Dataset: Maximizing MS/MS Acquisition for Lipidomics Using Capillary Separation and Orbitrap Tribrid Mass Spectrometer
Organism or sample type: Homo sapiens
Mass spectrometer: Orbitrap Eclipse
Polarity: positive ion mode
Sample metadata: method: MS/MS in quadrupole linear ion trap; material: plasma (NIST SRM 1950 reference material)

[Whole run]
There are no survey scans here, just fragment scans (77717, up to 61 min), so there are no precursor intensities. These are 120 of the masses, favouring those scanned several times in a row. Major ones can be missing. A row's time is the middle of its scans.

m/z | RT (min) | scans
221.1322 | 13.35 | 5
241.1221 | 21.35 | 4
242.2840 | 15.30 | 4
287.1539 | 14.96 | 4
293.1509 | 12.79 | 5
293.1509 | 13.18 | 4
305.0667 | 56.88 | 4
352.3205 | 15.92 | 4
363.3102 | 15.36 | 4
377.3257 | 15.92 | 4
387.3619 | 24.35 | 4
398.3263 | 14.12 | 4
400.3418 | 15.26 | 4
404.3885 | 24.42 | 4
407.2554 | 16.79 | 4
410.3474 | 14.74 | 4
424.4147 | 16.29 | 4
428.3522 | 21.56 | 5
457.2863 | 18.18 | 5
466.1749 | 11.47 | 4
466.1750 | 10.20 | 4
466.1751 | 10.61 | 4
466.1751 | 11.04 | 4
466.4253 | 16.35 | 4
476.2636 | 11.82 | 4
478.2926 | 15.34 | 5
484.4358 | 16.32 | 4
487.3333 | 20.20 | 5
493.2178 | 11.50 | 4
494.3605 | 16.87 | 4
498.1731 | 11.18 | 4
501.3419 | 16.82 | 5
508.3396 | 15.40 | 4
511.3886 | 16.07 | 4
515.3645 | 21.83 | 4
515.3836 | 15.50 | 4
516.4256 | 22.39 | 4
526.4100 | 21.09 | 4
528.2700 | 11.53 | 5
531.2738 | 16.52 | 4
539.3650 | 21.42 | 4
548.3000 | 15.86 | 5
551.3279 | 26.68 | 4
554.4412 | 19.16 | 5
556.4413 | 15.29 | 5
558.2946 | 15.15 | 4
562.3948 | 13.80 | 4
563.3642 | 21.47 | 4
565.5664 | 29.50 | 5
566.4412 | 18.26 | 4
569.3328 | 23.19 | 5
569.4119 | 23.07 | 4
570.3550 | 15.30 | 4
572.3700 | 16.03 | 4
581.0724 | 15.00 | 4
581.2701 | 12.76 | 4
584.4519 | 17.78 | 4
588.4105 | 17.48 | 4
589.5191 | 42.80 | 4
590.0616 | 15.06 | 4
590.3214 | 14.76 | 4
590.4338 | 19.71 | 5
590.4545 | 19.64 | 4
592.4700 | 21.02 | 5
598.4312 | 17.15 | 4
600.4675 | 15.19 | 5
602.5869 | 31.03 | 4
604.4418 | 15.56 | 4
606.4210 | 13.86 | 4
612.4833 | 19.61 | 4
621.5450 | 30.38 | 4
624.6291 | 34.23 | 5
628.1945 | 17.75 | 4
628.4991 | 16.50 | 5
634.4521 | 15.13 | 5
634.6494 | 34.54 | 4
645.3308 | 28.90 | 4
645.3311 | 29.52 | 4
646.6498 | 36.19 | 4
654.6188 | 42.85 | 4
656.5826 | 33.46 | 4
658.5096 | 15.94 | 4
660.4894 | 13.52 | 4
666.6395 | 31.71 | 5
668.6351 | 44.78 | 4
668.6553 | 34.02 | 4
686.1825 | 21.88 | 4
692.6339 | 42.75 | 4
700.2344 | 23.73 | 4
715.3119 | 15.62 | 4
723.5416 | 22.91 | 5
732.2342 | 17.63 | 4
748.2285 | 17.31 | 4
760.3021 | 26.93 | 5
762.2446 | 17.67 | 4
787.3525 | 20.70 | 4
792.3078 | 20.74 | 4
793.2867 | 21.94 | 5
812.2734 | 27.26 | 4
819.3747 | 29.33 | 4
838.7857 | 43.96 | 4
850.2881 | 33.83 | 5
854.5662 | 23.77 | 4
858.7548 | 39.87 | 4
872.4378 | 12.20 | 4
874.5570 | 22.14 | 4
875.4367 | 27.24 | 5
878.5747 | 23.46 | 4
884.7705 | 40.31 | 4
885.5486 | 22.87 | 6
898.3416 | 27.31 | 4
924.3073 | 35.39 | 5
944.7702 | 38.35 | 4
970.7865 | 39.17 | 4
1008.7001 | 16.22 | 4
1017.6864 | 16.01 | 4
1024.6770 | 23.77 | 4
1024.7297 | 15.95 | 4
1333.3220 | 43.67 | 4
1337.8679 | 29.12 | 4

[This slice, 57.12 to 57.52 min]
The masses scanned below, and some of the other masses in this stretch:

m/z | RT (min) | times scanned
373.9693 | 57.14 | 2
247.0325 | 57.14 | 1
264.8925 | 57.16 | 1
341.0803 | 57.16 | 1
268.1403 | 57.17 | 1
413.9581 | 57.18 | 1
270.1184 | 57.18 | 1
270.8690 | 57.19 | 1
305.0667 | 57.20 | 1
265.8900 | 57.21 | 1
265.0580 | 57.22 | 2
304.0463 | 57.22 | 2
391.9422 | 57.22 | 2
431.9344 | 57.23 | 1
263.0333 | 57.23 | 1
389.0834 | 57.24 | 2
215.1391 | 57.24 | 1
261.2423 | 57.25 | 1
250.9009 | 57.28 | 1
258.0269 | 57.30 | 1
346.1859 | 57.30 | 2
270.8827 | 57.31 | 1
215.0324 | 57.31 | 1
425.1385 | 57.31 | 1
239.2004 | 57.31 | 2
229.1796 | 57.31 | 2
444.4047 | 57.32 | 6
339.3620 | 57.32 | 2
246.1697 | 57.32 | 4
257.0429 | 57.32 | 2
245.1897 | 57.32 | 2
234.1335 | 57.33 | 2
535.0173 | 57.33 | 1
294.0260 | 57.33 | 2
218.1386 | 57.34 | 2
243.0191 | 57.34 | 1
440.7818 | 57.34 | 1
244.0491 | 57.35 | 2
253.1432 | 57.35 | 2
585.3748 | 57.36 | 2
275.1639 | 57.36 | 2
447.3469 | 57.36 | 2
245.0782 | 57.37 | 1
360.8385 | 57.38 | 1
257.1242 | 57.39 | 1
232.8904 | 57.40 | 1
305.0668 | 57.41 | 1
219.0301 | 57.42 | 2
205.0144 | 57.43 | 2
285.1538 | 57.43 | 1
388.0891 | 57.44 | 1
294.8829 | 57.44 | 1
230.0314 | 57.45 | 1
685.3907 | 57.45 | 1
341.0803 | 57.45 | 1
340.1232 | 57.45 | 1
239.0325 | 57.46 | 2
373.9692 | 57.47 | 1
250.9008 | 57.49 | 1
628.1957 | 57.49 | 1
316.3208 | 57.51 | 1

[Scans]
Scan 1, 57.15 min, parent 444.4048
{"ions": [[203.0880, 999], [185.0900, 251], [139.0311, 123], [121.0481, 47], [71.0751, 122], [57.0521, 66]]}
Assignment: The ion is C26H54NO4+. This scan alone may not settle the call. Some main peaks are unassigned, so the spectrum may be mixed.

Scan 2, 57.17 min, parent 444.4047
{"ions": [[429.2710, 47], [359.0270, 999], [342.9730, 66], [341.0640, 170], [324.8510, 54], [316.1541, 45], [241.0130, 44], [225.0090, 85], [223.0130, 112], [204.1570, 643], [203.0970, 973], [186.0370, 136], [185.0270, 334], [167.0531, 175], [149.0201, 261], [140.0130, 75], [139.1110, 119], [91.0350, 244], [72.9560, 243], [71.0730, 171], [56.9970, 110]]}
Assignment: Ion formula probably C26H54NO4+. Some main peaks are unassigned, so the spectrum may be mixed.

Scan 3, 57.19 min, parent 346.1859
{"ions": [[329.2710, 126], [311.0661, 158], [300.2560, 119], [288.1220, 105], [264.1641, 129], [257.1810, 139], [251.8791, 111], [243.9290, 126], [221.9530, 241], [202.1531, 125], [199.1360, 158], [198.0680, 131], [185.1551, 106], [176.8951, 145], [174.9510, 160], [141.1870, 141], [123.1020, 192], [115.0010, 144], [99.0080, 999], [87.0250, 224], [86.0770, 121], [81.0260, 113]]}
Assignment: Ion formula probably C16H28NO7+.

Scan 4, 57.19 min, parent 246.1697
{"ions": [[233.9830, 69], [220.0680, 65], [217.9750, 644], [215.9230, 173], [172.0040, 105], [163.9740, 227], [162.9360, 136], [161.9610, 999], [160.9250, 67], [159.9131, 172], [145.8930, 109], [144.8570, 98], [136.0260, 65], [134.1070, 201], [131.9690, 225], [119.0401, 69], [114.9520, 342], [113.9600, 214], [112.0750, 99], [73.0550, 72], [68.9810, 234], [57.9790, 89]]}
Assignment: Ion formula probably C12H24NO4+. This scan alone may not settle the call. Some main peaks are unassigned, so the spectrum may be mixed.

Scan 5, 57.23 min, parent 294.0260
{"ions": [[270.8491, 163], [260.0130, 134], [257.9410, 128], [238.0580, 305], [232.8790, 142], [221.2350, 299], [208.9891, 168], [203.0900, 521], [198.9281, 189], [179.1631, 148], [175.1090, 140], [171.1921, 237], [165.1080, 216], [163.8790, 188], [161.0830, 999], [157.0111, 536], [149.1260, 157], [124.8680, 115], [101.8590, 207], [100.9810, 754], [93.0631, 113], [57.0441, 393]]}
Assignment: Unassigned.

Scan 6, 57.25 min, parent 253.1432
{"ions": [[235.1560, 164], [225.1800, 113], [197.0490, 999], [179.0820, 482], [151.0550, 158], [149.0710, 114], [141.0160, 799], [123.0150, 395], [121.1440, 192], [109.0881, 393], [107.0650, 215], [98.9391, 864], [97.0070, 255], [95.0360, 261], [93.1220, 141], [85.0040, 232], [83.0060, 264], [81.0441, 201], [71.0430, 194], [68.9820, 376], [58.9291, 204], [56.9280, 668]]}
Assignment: No annotation.

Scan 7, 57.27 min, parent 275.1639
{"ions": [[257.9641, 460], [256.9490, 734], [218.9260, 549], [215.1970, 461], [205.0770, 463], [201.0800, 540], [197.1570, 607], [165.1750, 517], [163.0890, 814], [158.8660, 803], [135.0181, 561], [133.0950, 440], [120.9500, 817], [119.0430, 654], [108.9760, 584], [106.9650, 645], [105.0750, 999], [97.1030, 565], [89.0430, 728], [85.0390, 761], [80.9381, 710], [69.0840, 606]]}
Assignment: Unknown.

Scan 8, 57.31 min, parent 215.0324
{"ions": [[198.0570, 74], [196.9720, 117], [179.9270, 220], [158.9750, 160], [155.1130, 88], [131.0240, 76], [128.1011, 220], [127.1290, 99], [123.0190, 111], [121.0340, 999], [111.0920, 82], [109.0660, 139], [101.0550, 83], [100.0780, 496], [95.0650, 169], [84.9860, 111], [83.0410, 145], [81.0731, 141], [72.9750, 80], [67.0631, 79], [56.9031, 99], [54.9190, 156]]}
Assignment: No confident match or formula.

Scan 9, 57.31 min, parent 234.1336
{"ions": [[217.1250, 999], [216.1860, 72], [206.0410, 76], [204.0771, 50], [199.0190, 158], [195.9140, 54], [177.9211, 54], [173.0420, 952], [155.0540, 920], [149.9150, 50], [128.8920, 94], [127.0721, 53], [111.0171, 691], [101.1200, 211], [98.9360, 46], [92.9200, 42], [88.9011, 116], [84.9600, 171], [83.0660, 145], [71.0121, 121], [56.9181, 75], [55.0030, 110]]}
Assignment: Ion formula probably C10H20NO5+. Some main peaks are unassigned, so the spectrum may be mixed.

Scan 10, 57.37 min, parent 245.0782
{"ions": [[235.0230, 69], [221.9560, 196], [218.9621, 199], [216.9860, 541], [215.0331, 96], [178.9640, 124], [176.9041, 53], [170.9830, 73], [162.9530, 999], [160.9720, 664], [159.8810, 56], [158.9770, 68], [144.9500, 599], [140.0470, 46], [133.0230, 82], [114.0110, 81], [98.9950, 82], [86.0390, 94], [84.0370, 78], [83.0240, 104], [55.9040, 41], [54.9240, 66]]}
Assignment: Ion formula probably C12H14NaO4+. Some main peaks are unassigned, so the spectrum may be mixed.

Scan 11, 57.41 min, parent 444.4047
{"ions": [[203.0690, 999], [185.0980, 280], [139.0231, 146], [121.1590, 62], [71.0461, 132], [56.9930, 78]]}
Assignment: Ion formula probably C26H54NO4+.

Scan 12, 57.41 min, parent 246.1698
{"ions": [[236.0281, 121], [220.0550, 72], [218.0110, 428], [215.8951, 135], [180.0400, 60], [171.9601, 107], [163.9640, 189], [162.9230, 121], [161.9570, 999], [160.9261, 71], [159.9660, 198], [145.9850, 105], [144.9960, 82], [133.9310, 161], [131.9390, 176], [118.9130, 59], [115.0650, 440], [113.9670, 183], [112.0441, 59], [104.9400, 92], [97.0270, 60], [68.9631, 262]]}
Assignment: Ion formula probably C12H24NO4+. Some main peaks are unassigned, so the spectrum may be mixed.

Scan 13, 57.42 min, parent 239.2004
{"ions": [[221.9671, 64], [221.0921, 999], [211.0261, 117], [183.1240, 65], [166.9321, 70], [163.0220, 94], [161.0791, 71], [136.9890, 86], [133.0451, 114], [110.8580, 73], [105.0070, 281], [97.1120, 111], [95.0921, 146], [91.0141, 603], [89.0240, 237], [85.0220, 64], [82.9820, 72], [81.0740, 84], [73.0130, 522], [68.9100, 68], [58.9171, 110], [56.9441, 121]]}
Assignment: Ion formula probably C15H27O2+. Some main peaks are unassigned, so the spectrum may be mixed.

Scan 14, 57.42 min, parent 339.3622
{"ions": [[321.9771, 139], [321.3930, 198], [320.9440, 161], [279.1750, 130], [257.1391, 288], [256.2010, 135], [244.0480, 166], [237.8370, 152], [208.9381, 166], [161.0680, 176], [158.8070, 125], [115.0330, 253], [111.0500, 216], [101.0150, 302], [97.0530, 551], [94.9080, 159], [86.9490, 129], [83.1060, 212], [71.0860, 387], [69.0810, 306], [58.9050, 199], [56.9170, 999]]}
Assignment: Unknown.

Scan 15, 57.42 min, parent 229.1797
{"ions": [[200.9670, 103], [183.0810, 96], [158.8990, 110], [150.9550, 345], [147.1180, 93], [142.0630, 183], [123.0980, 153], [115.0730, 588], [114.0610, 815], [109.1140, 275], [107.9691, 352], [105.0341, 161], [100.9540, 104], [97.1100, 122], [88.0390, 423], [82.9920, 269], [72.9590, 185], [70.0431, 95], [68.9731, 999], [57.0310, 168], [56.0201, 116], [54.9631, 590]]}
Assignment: Ion formula probably C13H25O3+.

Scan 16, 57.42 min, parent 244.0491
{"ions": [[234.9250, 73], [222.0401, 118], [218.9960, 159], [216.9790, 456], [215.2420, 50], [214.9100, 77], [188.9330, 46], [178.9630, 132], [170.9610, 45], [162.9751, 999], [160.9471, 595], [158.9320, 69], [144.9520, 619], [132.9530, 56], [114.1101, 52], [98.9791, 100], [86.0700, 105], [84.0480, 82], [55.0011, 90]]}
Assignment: Reads as inorganic or metal-containing ion. Confidence 0.65.

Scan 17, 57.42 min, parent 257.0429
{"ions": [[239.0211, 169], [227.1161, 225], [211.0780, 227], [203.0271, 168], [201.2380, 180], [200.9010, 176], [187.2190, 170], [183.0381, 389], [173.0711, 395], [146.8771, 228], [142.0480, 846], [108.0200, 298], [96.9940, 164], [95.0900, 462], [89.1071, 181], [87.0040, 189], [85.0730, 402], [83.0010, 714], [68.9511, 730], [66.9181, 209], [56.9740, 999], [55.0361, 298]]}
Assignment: No confident match or formula.

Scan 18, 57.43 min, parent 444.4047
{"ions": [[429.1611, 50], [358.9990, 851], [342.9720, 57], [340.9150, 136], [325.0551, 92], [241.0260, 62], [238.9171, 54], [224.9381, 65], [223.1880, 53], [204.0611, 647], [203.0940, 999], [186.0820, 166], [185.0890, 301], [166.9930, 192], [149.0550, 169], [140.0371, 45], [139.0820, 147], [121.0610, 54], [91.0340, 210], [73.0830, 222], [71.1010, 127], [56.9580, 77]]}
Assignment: Ion formula probably C26H54NO4+. Some main peaks are unassigned, so the spectrum may be mixed.

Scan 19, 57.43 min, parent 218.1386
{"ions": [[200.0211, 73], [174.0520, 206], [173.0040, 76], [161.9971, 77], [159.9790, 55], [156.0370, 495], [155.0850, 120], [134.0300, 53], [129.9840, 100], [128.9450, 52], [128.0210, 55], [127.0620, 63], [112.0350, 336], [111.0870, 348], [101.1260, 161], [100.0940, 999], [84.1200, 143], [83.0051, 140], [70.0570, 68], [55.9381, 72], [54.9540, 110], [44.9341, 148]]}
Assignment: Ion formula probably C10H20NO4+. Some main peaks are unassigned, so the spectrum may be mixed.

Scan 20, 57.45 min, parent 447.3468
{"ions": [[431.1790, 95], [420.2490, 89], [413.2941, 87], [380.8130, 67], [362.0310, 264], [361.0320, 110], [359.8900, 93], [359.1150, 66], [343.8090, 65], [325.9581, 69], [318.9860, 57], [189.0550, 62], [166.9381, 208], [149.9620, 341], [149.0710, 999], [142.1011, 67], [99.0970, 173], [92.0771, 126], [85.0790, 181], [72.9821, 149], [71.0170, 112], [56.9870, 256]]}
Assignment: The ion is C28H47O4+. This scan alone may not settle the call. Some main peaks are unassigned, so the spectrum may be mixed.

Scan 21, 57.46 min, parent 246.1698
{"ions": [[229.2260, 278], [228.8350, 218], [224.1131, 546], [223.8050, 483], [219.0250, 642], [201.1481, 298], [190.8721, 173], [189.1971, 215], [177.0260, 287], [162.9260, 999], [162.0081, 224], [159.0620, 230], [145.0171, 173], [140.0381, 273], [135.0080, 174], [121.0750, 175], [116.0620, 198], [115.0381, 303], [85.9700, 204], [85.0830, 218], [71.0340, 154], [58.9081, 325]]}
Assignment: Ion formula probably C12H24NO4+. Some main peaks are unassigned, so the spectrum may be mixed.

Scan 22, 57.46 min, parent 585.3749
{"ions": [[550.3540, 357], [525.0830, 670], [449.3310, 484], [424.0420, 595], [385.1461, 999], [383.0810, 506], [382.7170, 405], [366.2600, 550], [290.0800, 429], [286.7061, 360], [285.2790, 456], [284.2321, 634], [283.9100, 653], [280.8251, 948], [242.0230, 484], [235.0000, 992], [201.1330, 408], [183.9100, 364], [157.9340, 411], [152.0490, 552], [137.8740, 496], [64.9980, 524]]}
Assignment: No annotation.

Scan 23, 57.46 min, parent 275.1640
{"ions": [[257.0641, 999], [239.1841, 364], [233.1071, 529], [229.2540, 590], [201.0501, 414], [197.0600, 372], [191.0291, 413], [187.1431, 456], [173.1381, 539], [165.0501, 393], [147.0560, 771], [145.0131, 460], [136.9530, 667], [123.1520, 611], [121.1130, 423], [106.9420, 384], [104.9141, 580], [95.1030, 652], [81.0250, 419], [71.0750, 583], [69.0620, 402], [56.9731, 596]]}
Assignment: No confident match or formula.

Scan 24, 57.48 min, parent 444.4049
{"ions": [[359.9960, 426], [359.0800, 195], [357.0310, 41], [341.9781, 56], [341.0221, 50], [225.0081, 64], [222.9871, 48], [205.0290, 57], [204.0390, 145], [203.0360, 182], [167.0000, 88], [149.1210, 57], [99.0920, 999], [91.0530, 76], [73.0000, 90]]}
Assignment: The ion is C26H54NO4+. This scan alone may not settle the call. Some main peaks are unassigned, so the spectrum may be mixed.

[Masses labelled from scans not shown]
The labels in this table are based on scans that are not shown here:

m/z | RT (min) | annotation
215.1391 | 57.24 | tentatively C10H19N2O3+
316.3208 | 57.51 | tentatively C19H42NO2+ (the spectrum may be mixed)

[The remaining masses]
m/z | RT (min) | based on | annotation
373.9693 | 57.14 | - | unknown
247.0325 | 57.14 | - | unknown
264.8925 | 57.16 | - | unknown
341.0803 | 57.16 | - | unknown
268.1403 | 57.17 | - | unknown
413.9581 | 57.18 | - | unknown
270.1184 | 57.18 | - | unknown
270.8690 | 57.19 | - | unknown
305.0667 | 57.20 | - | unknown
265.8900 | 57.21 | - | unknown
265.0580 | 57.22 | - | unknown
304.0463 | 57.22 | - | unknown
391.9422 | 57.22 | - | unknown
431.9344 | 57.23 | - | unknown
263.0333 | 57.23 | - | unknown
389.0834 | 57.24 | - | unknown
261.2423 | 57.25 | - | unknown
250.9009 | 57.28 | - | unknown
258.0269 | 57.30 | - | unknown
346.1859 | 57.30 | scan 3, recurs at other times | tentatively C16H28NO7+ (perhaps background, or a peak's tail)
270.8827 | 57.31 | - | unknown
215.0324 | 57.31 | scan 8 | unknown
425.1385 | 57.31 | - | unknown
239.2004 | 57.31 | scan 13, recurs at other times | tentatively C15H27O2+ (the spectrum may be mixed) (perhaps background, or a peak's tail)
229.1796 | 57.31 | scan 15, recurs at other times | tentatively C13H25O3+ (perhaps background, or a peak's tail)
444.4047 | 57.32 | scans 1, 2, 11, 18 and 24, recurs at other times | probably C26H54NO4+ (the spectrum may be mixed) (perhaps background, or a peak's tail)
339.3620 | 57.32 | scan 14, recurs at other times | unknown (perhaps background, or a peak's tail)
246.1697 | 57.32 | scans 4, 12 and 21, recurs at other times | tentatively C12H24NO4+ (the spectrum may be mixed) (perhaps background, or a peak's tail)
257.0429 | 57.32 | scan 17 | unknown
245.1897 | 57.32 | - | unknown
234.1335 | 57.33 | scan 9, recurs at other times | tentatively C10H20NO5+ (the spectrum may be mixed) (perhaps background, or a peak's tail)
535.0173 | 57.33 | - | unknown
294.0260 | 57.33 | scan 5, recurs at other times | unknown (perhaps background, or a peak's tail)
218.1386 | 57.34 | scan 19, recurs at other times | tentatively C10H20NO4+ (the spectrum may be mixed) (perhaps background, or a peak's tail)
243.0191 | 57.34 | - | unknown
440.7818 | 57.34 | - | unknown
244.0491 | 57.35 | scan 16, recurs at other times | probably an inorganic or metal-containing ion (perhaps background, or a peak's tail)
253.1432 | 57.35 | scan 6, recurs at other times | unknown (perhaps background, or a peak's tail)
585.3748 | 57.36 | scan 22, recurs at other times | unknown (perhaps background, or a peak's tail)
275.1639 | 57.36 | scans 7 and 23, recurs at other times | unknown (perhaps background, or a peak's tail)
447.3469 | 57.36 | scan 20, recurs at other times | probably C28H47O4+ (the spectrum may be mixed) (perhaps background, or a peak's tail)
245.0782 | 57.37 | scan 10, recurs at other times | tentatively C12H14NaO4+ (the spectrum may be mixed) (perhaps background, or a peak's tail)
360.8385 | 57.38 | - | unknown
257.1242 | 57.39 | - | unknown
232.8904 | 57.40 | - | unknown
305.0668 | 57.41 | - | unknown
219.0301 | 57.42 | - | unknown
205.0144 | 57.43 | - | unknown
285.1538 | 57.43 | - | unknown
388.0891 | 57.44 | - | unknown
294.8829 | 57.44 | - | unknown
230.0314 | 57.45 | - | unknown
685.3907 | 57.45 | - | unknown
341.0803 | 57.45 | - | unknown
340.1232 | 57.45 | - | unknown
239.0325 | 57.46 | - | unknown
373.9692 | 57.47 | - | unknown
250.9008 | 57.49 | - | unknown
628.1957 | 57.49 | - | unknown